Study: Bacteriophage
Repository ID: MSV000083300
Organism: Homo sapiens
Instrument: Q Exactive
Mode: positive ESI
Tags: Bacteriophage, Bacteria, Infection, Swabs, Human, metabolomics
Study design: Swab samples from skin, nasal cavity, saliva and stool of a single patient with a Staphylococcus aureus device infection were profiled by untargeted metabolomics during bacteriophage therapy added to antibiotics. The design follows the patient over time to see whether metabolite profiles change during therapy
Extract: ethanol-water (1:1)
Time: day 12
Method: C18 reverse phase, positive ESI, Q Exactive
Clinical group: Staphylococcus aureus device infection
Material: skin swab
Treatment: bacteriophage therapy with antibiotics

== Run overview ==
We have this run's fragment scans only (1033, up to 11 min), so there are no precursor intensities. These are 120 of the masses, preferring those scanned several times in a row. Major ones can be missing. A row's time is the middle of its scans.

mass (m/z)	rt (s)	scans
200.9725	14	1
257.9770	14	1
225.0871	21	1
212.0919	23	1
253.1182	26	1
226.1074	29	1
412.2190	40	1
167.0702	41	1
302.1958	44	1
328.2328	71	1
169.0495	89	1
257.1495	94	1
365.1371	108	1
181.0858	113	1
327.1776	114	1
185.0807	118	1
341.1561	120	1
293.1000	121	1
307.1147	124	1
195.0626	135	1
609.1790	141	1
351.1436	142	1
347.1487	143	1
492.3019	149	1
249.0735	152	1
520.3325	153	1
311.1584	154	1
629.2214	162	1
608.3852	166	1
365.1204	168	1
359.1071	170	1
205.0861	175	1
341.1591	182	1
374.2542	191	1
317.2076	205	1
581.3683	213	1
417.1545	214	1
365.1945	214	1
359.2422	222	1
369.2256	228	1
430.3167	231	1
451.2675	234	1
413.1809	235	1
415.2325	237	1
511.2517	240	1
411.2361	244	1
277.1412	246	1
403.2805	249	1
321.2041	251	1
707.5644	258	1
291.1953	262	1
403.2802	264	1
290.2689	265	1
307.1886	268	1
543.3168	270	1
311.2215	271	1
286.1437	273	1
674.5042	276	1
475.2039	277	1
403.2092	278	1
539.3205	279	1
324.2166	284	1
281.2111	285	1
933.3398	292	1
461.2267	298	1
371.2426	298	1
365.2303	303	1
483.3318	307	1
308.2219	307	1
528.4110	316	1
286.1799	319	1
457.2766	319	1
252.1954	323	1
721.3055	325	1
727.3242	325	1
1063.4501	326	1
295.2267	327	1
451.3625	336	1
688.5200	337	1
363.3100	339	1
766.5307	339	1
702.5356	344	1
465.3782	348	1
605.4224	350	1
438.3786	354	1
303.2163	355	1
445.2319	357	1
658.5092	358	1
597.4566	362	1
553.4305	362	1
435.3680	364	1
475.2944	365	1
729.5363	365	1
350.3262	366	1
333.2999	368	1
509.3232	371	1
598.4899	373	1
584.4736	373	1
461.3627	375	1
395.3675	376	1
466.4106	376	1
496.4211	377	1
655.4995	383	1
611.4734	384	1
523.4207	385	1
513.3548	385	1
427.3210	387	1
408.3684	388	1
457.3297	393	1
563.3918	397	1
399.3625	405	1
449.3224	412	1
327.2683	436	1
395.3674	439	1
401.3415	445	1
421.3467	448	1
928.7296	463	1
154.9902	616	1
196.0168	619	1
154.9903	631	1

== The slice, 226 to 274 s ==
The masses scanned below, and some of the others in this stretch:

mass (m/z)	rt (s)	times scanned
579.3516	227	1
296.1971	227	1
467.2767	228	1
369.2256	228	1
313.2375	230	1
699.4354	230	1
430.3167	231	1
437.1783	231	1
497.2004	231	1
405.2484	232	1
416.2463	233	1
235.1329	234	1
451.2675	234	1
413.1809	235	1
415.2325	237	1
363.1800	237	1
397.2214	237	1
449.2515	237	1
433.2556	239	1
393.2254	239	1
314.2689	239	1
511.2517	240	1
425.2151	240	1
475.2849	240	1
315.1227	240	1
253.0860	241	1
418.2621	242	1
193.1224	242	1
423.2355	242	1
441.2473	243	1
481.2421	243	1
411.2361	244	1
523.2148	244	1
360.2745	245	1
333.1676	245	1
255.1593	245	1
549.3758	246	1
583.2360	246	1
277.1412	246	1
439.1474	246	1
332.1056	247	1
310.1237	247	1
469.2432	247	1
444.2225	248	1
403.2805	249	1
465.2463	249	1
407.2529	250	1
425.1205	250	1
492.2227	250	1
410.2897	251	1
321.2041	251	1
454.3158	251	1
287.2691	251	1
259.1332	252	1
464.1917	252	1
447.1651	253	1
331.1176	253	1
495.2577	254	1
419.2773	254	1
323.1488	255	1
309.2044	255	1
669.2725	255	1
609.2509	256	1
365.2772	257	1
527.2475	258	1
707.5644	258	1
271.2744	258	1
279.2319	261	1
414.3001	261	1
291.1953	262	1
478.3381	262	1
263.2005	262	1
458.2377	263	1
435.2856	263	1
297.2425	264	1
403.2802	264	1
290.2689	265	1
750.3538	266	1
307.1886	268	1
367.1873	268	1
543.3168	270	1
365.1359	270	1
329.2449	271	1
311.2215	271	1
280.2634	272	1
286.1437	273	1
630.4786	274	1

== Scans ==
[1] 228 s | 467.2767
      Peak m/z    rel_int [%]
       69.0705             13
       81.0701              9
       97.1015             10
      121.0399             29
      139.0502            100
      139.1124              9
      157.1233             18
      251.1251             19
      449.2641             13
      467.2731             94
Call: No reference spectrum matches. Candidate ion formulas, none certain: C25H35N6O3+ 0.15. Fragments with one fitting formula: 139.0502 C6H7N2O2+, 97.1015 C7H13+, 81.0701 C6H9+.

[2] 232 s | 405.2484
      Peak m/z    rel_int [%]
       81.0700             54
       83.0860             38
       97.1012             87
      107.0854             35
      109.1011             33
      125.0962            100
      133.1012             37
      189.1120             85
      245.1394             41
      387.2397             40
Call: Ion formula probably C20H37O8+. (p = 0.78).
Peak formulas, by exact mass: 245.1394 = C12H21O5+; 189.1120 = C9H17O4+; 133.1012 = C10H13+; 125.0962 = C8H13O+; 109.1011 = C8H13+; 107.0854 = C8H11+; 97.1012 = C7H13+; 83.0860 = C6H11+; 81.0700 = C6H9+

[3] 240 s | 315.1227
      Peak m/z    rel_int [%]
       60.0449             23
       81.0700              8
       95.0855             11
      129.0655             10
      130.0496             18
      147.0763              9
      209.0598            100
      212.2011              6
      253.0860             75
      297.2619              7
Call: Likely formula C18H18O5 ([M+H]+, ion C18H19O5+). (p = 0.96).
Peak formulas, by exact mass: 253.0860 = C16H13O3+; 209.0598 = C14H9O2+; 95.0855 = C7H11+; 81.0700 = C6H9+
Possible structures for C18H18O5 [M+H]+ (probability): O=C(OCCOCCO)c1ccc(C(=O)c2ccccc2)cc1 (in silico) (13%); not listed (87%)

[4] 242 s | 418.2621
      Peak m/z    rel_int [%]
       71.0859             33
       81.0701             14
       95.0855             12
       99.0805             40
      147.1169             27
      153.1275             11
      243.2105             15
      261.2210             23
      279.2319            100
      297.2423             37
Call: Composition C21H40NO5S+; not identified further. (p = 0.96).
Peak formulas, by exact mass: 297.2423 = C18H33O3+; 279.2319 = C18H31O2+; 261.2210 = C18H29O+; 243.2105 = C18H27+; 153.1275 = C10H17O+; 147.1169 = C11H15+; 99.0805 = C6H11O+; 95.0855 = C7H11+; 81.0701 = C6H9+; 71.0859 = C5H11+

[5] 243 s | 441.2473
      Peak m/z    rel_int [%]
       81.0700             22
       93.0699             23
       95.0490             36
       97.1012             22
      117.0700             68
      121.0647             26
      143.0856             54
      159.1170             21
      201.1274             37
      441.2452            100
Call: Ion formula probably C21H38NaO8+. Another ion of the same compound would help confirm this. (p = 0.71).
Peak formulas, by exact mass: 441.2452 = C21H38NaO8+ precursor; 201.1274 = C14H17O+; 159.1170 = C12H15+; 143.0856 = C11H11+; 121.0647 = C8H9O+; 117.0700 = C9H9+; 97.1012 = C7H13+; 95.0490 = C6H7O+; 93.0699 = C7H9+; 81.0700 = C6H9+

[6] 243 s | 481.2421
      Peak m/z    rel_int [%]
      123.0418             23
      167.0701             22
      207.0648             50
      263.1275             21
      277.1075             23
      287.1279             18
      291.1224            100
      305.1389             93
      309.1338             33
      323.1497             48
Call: Ion formula probably C25H37O9+. (p = 0.53).
Peak formulas, by exact mass: 323.1497 = C17H23O6+; 309.1338 = C16H21O6+; 305.1389 = C17H21O5+; 291.1224 = C16H19O5+; 287.1279 = C17H19O4+; 277.1075 = C15H17O5+; 263.1275 = C15H19O4+; 207.0648 = C11H11O4+; 167.0701 = C9H11O3+

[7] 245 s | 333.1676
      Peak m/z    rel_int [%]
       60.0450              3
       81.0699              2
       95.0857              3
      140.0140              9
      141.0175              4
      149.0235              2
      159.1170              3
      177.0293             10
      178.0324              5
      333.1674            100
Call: Ion formula probably C17H26NaO5+. A better scan would help confirm this.

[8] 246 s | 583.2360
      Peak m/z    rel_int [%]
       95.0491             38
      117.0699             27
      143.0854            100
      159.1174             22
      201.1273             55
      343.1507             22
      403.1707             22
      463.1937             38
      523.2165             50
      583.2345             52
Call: Ion formula probably C26H40NaO13+. (p = 0.74).
Peak formulas, by exact mass: 583.2345 = C26H40NaO13+ precursor; 463.1937 = C22H32NaO9+; 343.1507 = C18H24NaO5+; 201.1273 = C14H17O+; 159.1174 = C12H15+; 143.0854 = C11H11+; 117.0699 = C9H9+; 95.0491 = C6H7O+

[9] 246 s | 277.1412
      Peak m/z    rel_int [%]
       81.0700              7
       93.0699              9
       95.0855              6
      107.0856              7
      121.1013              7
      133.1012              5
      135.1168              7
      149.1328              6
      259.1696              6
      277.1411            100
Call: Likely formula C14H22O4 ([M+Na]+, ion C14H22NaO4+). (p = 0.87).
Peak formulas, by exact mass: 277.1411 = C14H22NaO4+ precursor; 149.1328 = C11H17+; 135.1168 = C10H15+; 133.1012 = C10H13+; 121.1013 = C9H13+; 107.0856 = C8H11+; 95.0855 = C7H11+; 93.0699 = C7H9+; 81.0700 = C6H9+

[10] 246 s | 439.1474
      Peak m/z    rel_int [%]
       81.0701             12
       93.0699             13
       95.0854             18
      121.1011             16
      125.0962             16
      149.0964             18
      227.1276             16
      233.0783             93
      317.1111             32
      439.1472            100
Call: Likely formula C21H24N2O7 ([M+Na]+, ion C21H24N2NaO7+). (p = 0.81).
Peak formulas, by exact mass: 439.1472 = C21H24N2NaO7+ precursor; 317.1111 = C14H18N2NaO5+; 233.0783 = C11H14NaO4+; 227.1276 = C12H19O4+; 149.0964 = C10H13O+; 125.0962 = C8H13O+; 121.1011 = C9H13+; 95.0854 = C7H11+; 93.0699 = C7H9+; 81.0701 = C6H9+

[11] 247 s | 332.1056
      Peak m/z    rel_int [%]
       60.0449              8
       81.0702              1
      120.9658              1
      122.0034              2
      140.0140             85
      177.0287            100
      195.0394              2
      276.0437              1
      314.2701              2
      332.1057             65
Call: Ion formula probably C12H24NNaO4PS+. (p = 0.52).
Peak formulas, by exact mass: 332.1057 = C12H24NNaO4PS+ precursor; 177.0287 = C4H11NaO4P+; 60.0449 = C2H6NO+

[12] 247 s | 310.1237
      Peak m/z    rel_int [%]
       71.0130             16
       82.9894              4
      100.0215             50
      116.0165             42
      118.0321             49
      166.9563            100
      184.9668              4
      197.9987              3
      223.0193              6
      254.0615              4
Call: Ion formula probably C12H25NO4PS+. (p = 0.67).
Peak formulas, by exact mass: 223.0193 = C7H12O4PS+; 166.9563 = C3H4O4PS+; 118.0321 = C4H8NOS+; 116.0165 = C4H6NOS+; 100.0215 = C4H6NS+
Possible structures for C12H24NO4PS [M+H]+ (probability): CCCCOP(=O)(OCCCC)SC=CC(=O)NC (in silico) (13%); not listed (87%)

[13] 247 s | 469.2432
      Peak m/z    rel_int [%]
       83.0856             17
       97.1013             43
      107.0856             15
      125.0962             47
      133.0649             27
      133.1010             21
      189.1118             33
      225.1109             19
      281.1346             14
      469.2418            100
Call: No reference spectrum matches. No formula scored well. Fragments with one fitting formula: 133.1010 C10H13+, 125.0962 C8H13O+, 107.0856 C8H11+, 97.1013 C7H13+, 83.0856 C6H11+.

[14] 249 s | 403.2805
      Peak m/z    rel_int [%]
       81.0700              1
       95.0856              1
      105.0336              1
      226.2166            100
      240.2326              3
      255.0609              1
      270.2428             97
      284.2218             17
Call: Likely formula C20H38N2O6 ([M+H]+, ion C20H39N2O6+). (p = 0.87).
Peak formulas, by exact mass: 284.2218 = C16H30NO3+; 270.2428 = C16H32NO2+; 226.2166 = C14H28NO+
Possible structures for C20H38N2O6 [M+H]+ (probability): CCCCCCCCCCCC(=O)N(CCO)CCN(CC(=O)O)CC(=O)O (28%); CCCCCCCCCCCC(=O)NCCN(CCOCC(=O)O)CC(=O)O (8%); not listed (64%)

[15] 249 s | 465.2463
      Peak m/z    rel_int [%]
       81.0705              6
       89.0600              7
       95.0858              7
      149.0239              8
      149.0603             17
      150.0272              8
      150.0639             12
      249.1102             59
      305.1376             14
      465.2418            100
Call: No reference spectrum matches. No formula scored well. Fragments with one fitting formula: 95.0858 C7H11+, 89.0600 C4H9O2+.

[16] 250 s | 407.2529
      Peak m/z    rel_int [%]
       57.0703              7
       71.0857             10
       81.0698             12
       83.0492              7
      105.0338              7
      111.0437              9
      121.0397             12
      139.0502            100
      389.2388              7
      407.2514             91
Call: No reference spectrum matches. Candidate ion formulas, none certain: C22H35N2O5+ 0.75. If right, neutral C22H34N2O5, [M+H]+. If C22H35N2O5+: peaks explained: 139.0502 C6H7N2O2+, 121.0397 C6H5N2O+, 111.0437 C6H7O2+, 105.0338 C7H5O+, 83.0492 C5H7O+, 81.0698 C6H9+, 71.0857 C5H11+, 57.0703 C4H9+.

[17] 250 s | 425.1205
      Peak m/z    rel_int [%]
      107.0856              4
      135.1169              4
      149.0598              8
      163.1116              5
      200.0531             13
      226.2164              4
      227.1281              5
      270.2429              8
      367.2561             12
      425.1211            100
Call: Ion formula probably C21H22NaO8+. A better scan would help confirm this. (p = 0.77).
Peak formulas, by exact mass: 425.1211 = C21H22NaO8+ precursor; 163.1116 = C11H15O+; 149.0598 = C9H9O2+; 135.1169 = C10H15+; 107.0856 = C8H11+

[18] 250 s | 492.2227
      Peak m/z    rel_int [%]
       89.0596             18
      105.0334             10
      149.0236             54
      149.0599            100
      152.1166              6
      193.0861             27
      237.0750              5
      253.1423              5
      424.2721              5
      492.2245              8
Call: Likely formula C25H30O9 ([M+NH4]+, ion C25H34NO9+). (p = 0.78).
Peak formulas, by exact mass: 492.2245 = C25H34NO9+ precursor; 237.0750 = C12H13O5+; 193.0861 = C11H13O3+; 149.0599 = C9H9O2+; 149.0236 = C8H5O3+; 105.0334 = C7H5O+; 89.0596 = C4H9O2+

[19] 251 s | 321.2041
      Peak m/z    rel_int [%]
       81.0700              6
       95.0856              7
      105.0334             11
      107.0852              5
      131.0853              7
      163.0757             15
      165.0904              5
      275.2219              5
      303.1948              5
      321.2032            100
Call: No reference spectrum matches. No formula scored well. Mass differences fit H2O to 303.1948. Fragments with one fitting formula: 131.0853 C10H11+, 107.0852 C8H11+, 95.0856 C7H11+, 81.0700 C6H9+.

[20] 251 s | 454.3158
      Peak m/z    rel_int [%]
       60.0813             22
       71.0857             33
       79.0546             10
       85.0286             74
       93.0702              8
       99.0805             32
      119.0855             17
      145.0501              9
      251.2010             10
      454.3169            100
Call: CAR 18:3;O2, C25H43NO6, [M+H]+; acylcarnitine by its class-specific fragments. Only the carbons, unsaturation and extra oxygens of the chain are known.
Peak formulas, by exact mass: 454.3169 = C25H44NO6+ precursor; 251.2010 = C16H27O2+; 145.0501 = C6H9O4+; 119.0855 = C9H11+; 99.0805 = C6H11O+; 93.0702 = C7H9+; 85.0286 = C4H5O2+; 79.0546 = C6H7+; 71.0857 = C5H11+; 60.0813 = C3H10N+

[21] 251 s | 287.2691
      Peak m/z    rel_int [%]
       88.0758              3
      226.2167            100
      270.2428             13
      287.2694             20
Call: Likely formula C16H34N2O2 ([M+H]+, ion C16H35N2O2+). (p = 0.99).
Peak formulas, by exact mass: 287.2694 = C16H35N2O2+ precursor; 270.2428 = C16H32NO2+; 226.2167 = C14H28NO+
Possible structures for C16H34N2O2 [M+H]+ (probability): N-[2-(2-hydroxyethylamino)ethyl]dodecanamide, CCCCCCCCCCCC(=O)NCCNCCO (23%); not listed (77%)

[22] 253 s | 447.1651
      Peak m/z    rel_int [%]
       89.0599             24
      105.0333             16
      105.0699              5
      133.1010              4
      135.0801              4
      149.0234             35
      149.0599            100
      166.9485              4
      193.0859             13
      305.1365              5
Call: Ion formula probably C23H27O9+. (p = 0.70).
Peak formulas, by exact mass: 193.0859 = C11H13O3+; 149.0599 = C9H9O2+; 149.0234 = C8H5O3+; 105.0699 = C8H9+; 105.0333 = C7H5O+; 89.0599 = C4H9O2+
Possible structures for C23H26O9 [M+H]+ (probability): O=C(OCCOCCOC(=O)c1ccccc1C(=O)OCCOCCO)c1ccccc1 (in silico) (9%); O=C(OCCOCCOCCOCCOC(=O)c1ccccc1C(=O)O)c1ccccc1 (in silico) (3%); not listed (88%)

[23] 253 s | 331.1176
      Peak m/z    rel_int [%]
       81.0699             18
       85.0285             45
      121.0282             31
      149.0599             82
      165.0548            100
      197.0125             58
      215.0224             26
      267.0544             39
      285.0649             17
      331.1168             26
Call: Ion formula probably C18H19O6+. (p = 0.82).
Peak formulas, by exact mass: 331.1168 = C18H19O6+ precursor; 165.0548 = C9H9O3+; 149.0599 = C9H9O2+; 121.0282 = C7H5O2+; 85.0285 = C4H5O2+; 81.0699 = C6H9+
Possible structures for C18H18O6 [M+H]+ (probability): O=C(OCCOCCOC(=O)c1ccc(O)cc1)c1ccccc1 (in silico) (9%); O=C(OCCOCCOC(=O)c1ccccc1O)c1ccccc1 (in silico) (8%); not listed (83%)

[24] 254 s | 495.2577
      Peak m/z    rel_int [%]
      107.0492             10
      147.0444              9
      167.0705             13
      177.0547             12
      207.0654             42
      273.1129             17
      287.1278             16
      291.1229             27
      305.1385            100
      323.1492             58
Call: Composition C26H39O9+; not identified further. (p = 0.92).
Peak formulas, by exact mass: 323.1492 = C17H23O6+; 305.1385 = C17H21O5+; 291.1229 = C16H19O5+; 287.1278 = C17H19O4+; 273.1129 = C16H17O4+; 207.0654 = C11H11O4+; 177.0547 = C10H9O3+; 167.0705 = C9H11O3+; 147.0444 = C9H7O2+; 107.0492 = C7H7O+

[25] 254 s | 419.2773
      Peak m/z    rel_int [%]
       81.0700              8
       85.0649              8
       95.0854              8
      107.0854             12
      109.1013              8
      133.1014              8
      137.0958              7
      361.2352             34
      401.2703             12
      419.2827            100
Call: Ion formula probably C23H40NaO5+. (p = 0.57).
Peak formulas, by exact mass: 361.2352 = C20H34NaO4+; 137.0958 = C9H13O+; 133.1014 = C10H13+; 109.1013 = C8H13+; 107.0854 = C8H11+; 95.0854 = C7H11+; 85.0649 = C5H9O+; 81.0700 = C6H9+
Possible structures for C23H40O5 [M+Na]+ (probability): CC1CCC2C3(C)COC(C)(C)OC3CCC2(C)C12CCC(CO)(CCO)O2 (13%); Pimilprost, CCCCC(C)CC(O)C=CC1C(O)CC2CC(CCOCC(=O)OC)CC21 (6%); not listed (81%)

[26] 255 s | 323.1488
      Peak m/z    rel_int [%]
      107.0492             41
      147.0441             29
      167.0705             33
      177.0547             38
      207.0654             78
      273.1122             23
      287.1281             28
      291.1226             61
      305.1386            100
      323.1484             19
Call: Composition C17H23O6+; not identified further. (p = 0.99).
Peak formulas, by exact mass: 323.1484 = C17H23O6+ precursor; 305.1386 = C17H21O5+; 291.1226 = C16H19O5+; 287.1281 = C17H19O4+; 273.1122 = C16H17O4+; 207.0654 = C11H11O4+; 177.0547 = C10H9O3+; 167.0705 = C9H11O3+; 147.0441 = C9H7O2+; 107.0492 = C7H7O+

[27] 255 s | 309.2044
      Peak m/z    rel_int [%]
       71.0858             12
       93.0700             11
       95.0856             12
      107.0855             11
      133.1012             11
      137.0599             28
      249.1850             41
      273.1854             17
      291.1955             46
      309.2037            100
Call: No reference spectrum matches. No formula scored well. Fragments with one fitting formula: 137.0599 C8H9O2+, 133.1012 C10H13+, 107.0855 C8H11+, 95.0856 C7H11+, 93.0700 C7H9+, 71.0858 C5H11+.

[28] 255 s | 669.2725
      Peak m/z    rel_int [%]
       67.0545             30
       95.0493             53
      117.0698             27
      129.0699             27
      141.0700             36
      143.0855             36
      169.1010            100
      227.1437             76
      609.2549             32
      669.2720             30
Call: Likely formula C30H46O15 ([M+Na]+, ion C30H46NaO15+). Another ion of the same compound would help confirm this. (p = 0.80).
Peak formulas, by exact mass: 669.2720 = C30H46NaO15+ precursor; 609.2549 = C30H41O13+; 227.1437 = C16H19O+; 169.1010 = C13H13+; 143.0855 = C11H11+; 141.0700 = C11H9+; 129.0699 = C10H9+; 117.0698 = C9H9+; 95.0493 = C6H7O+; 67.0545 = C5H7+

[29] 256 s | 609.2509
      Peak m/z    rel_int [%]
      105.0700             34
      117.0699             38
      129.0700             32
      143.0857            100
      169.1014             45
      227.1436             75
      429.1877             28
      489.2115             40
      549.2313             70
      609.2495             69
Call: Likely formula C28H42O13 ([M+Na]+, ion C28H42NaO13+). (p = 0.85).
Peak formulas, by exact mass: 609.2495 = C28H42NaO13+ precursor; 549.2313 = C26H38NaO11+; 489.2115 = C26H33O9+; 429.1877 = C22H30NaO7+; 227.1436 = C16H19O+; 169.1014 = C13H13+; 143.0857 = C11H11+; 129.0700 = C10H9+; 117.0699 = C9H9+; 105.0700 = C8H9+

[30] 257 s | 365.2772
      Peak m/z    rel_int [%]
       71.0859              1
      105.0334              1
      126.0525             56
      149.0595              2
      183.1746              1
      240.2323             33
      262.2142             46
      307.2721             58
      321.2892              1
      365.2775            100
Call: Lauramidopropyl betaine, CCCCCCCCCCCC(=O)NCCC[N+](C)(C)CC(=O)[O-] or a close isomer (C19H38N2O3, [M+Na]+). (p = 0.94).
Peak formulas, by exact mass: 365.2775 = C19H38N2NaO3+ precursor; 307.2721 = C17H36N2NaO+; 262.2142 = C15H29NNaO+; 240.2323 = C15H30NO+; 126.0525 = C4H9NNaO2+

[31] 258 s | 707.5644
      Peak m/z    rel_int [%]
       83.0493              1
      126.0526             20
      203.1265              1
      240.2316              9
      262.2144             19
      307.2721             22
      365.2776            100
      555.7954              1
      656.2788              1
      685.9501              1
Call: Comes out with scan 30, and together they fit one molecule, C19H38N2O3, as [M+Na]+ there and [2M+Na]+ here. The ion is then C38H76N4NaO6+.
Peak formulas, by exact mass: 365.2776 = C19H38N2NaO3+; 307.2721 = C17H36N2NaO+; 262.2144 = C15H29NNaO+; 240.2316 = C15H30NO+; 126.0526 = C4H9NNaO2+

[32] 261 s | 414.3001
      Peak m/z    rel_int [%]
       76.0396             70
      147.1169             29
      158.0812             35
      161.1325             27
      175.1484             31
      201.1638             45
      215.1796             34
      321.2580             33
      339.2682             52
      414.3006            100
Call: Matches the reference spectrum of Glycoursodeoxycholic acid. Formula C26H43NO5, ion [M+H-2H2O]+, structure CC(CCC(=O)NCC(=O)O)C1CCC2C3C(O)CC4CC(O)CCC4(C)C3CCC12C.
Peak formulas, by exact mass: 414.3006 = C26H40NO3+ precursor; 339.2682 = C24H35O+; 321.2580 = C24H33+; 215.1796 = C16H23+; 201.1638 = C15H21+; 175.1484 = C13H19+; 161.1325 = C12H17+; 158.0812 = C7H12NO3+ (*C(C)CCC(=O)NCC(=O)O); 147.1169 = C11H15+; 76.0396 = C2H6NO2+

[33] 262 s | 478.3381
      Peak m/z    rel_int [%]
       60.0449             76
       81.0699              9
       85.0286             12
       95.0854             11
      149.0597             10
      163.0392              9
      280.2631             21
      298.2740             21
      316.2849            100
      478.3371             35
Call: Composition C24H48NO8+; not identified further. (p = 0.96).
Peak formulas, by exact mass: 478.3371 = C24H48NO8+ precursor; 316.2849 = C18H38NO3+; 298.2740 = C18H36NO2+; 280.2631 = C18H34NO+; 163.0392 = C9H7O3+; 149.0597 = C9H9O2+; 95.0854 = C7H11+; 85.0286 = C4H5O2+; 81.0699 = C6H9+; 60.0449 = C2H6NO+

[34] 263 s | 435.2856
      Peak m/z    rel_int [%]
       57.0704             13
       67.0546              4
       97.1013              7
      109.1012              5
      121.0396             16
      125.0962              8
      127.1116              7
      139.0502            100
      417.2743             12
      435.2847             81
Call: Composition C24H39N2O5+; not identified further. (p = 0.97).
Peak formulas, by exact mass: 435.2847 = C24H39N2O5+ precursor; 417.2743 = C24H37N2O4+; 139.0502 = C6H7N2O2+; 127.1116 = C8H15O+; 125.0962 = C8H13O+; 121.0396 = C6H5N2O+; 109.1012 = C8H13+; 97.1013 = C7H13+; 67.0546 = C5H7+; 57.0704 = C4H9+

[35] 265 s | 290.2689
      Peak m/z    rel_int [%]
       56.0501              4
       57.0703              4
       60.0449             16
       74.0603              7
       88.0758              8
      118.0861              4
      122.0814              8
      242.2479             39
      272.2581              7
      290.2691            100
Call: Composition C16H36NO3+; not identified further. (p = 0.99).
Peak formulas, by exact mass: 290.2691 = C16H36NO3+ precursor; 272.2581 = C16H34NO2+; 242.2479 = C15H32NO+; 122.0814 = C4H12NO3+; 118.0861 = C5H12NO2+; 88.0758 = C4H10NO+; 74.0603 = C3H8NO+; 60.0449 = C2H6NO+; 57.0703 = C4H9+; 56.0501 = C3H6N+

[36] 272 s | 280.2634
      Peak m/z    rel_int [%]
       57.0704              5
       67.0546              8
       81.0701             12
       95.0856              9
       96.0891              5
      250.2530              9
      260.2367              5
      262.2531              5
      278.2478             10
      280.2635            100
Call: Composition C18H34NO+; not identified further. (p = 0.97).
Peak formulas, by exact mass: 280.2635 = C18H34NO+ precursor; 262.2531 = C18H32N+; 250.2530 = C17H32N+; 95.0856 = C7H11+; 81.0701 = C6H9+; 67.0546 = C5H7+; 57.0704 = C4H9+

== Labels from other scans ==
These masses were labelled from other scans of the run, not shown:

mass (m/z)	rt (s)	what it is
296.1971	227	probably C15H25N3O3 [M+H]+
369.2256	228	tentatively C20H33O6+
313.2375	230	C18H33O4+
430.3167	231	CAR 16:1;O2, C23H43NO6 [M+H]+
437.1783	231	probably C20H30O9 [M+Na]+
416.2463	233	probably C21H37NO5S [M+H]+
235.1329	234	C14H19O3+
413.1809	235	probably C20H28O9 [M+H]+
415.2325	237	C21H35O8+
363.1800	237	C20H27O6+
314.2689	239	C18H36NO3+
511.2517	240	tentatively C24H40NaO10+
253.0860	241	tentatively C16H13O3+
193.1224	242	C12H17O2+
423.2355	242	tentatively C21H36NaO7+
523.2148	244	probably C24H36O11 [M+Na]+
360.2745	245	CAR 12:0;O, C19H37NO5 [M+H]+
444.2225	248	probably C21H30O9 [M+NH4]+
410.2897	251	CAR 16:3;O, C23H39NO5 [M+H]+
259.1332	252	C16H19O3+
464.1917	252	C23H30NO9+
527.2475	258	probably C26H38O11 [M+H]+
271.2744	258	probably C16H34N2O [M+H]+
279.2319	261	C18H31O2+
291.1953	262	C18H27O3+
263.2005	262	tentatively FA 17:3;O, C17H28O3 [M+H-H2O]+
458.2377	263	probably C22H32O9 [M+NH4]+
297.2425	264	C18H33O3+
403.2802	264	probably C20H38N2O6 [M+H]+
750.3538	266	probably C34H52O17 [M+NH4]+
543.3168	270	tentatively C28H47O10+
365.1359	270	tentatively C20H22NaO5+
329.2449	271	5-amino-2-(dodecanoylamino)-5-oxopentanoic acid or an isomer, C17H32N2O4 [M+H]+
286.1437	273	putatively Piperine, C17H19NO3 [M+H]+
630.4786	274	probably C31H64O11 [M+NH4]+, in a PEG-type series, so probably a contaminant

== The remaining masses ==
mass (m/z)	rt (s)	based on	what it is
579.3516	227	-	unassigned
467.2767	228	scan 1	unassigned
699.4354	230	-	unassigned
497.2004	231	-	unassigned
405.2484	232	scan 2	tentatively C20H37O8+
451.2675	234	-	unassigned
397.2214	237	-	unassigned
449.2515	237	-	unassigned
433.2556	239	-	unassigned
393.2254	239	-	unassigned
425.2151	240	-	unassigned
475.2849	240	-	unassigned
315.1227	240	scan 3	probably C18H18O5 [M+H]+
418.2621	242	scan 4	C21H40NO5S+
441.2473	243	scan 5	tentatively C21H38NaO8+
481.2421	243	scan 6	tentatively C25H37O9+
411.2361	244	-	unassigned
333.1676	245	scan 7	tentatively C17H26NaO5+
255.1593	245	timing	probably [M+H]+ of the molecule that gives 277.1412 (C14H22O4)
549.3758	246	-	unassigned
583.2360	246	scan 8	tentatively C26H40NaO13+
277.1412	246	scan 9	probably C14H22O4 [M+Na]+
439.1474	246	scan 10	probably C21H24N2O7 [M+Na]+
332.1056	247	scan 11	tentatively C12H24NNaO4PS+
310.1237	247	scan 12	tentatively C12H25NO4PS+
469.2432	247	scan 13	unassigned
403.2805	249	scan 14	probably C20H38N2O6 [M+H]+
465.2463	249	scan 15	unassigned
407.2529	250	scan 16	unassigned
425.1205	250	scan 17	tentatively C21H22NaO8+
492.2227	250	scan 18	probably C25H30O9 [M+NH4]+
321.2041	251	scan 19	unassigned
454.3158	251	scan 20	CAR 18:3;O2, C25H43NO6 [M+H]+
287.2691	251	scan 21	probably C16H34N2O2 [M+H]+
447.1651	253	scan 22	tentatively C23H27O9+
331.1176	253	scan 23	tentatively C18H19O6+
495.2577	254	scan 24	C26H39O9+
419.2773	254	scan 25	tentatively C23H40NaO5+
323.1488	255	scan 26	C17H23O6+
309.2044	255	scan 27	unassigned
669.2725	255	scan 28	probably C30H46O15 [M+Na]+
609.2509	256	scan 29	probably C28H42O13 [M+Na]+
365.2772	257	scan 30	Lauramidopropyl betaine or an isomer, C19H38N2O3 [M+Na]+, usually a lab contaminant
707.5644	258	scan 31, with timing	probably [2M+Na]+ of the molecule that gives 365.2772 (Lauramidopropyl betaine or an isomer), usually a lab contaminant
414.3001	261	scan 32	putatively Glycoursodeoxycholic acid, C26H43NO5 [M+H-2H2O]+
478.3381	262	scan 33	C24H48NO8+
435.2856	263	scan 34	C24H39N2O5+
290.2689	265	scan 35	C16H36NO3+
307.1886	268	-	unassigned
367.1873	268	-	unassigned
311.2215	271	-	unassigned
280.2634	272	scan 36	C18H34NO+

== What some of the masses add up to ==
- At 246 s, 2 masses probably come from one molecule, C14H22O4: 277.1412 [M+Na]+ and 255.1593 [M+H]+.
- At 257 s, 2 masses probably come from one molecule, Lauramidopropyl betaine or an isomer (C19H38N2O3), usually a lab contaminant: 365.2772 [M+Na]+ and 707.5644 [2M+Na]+.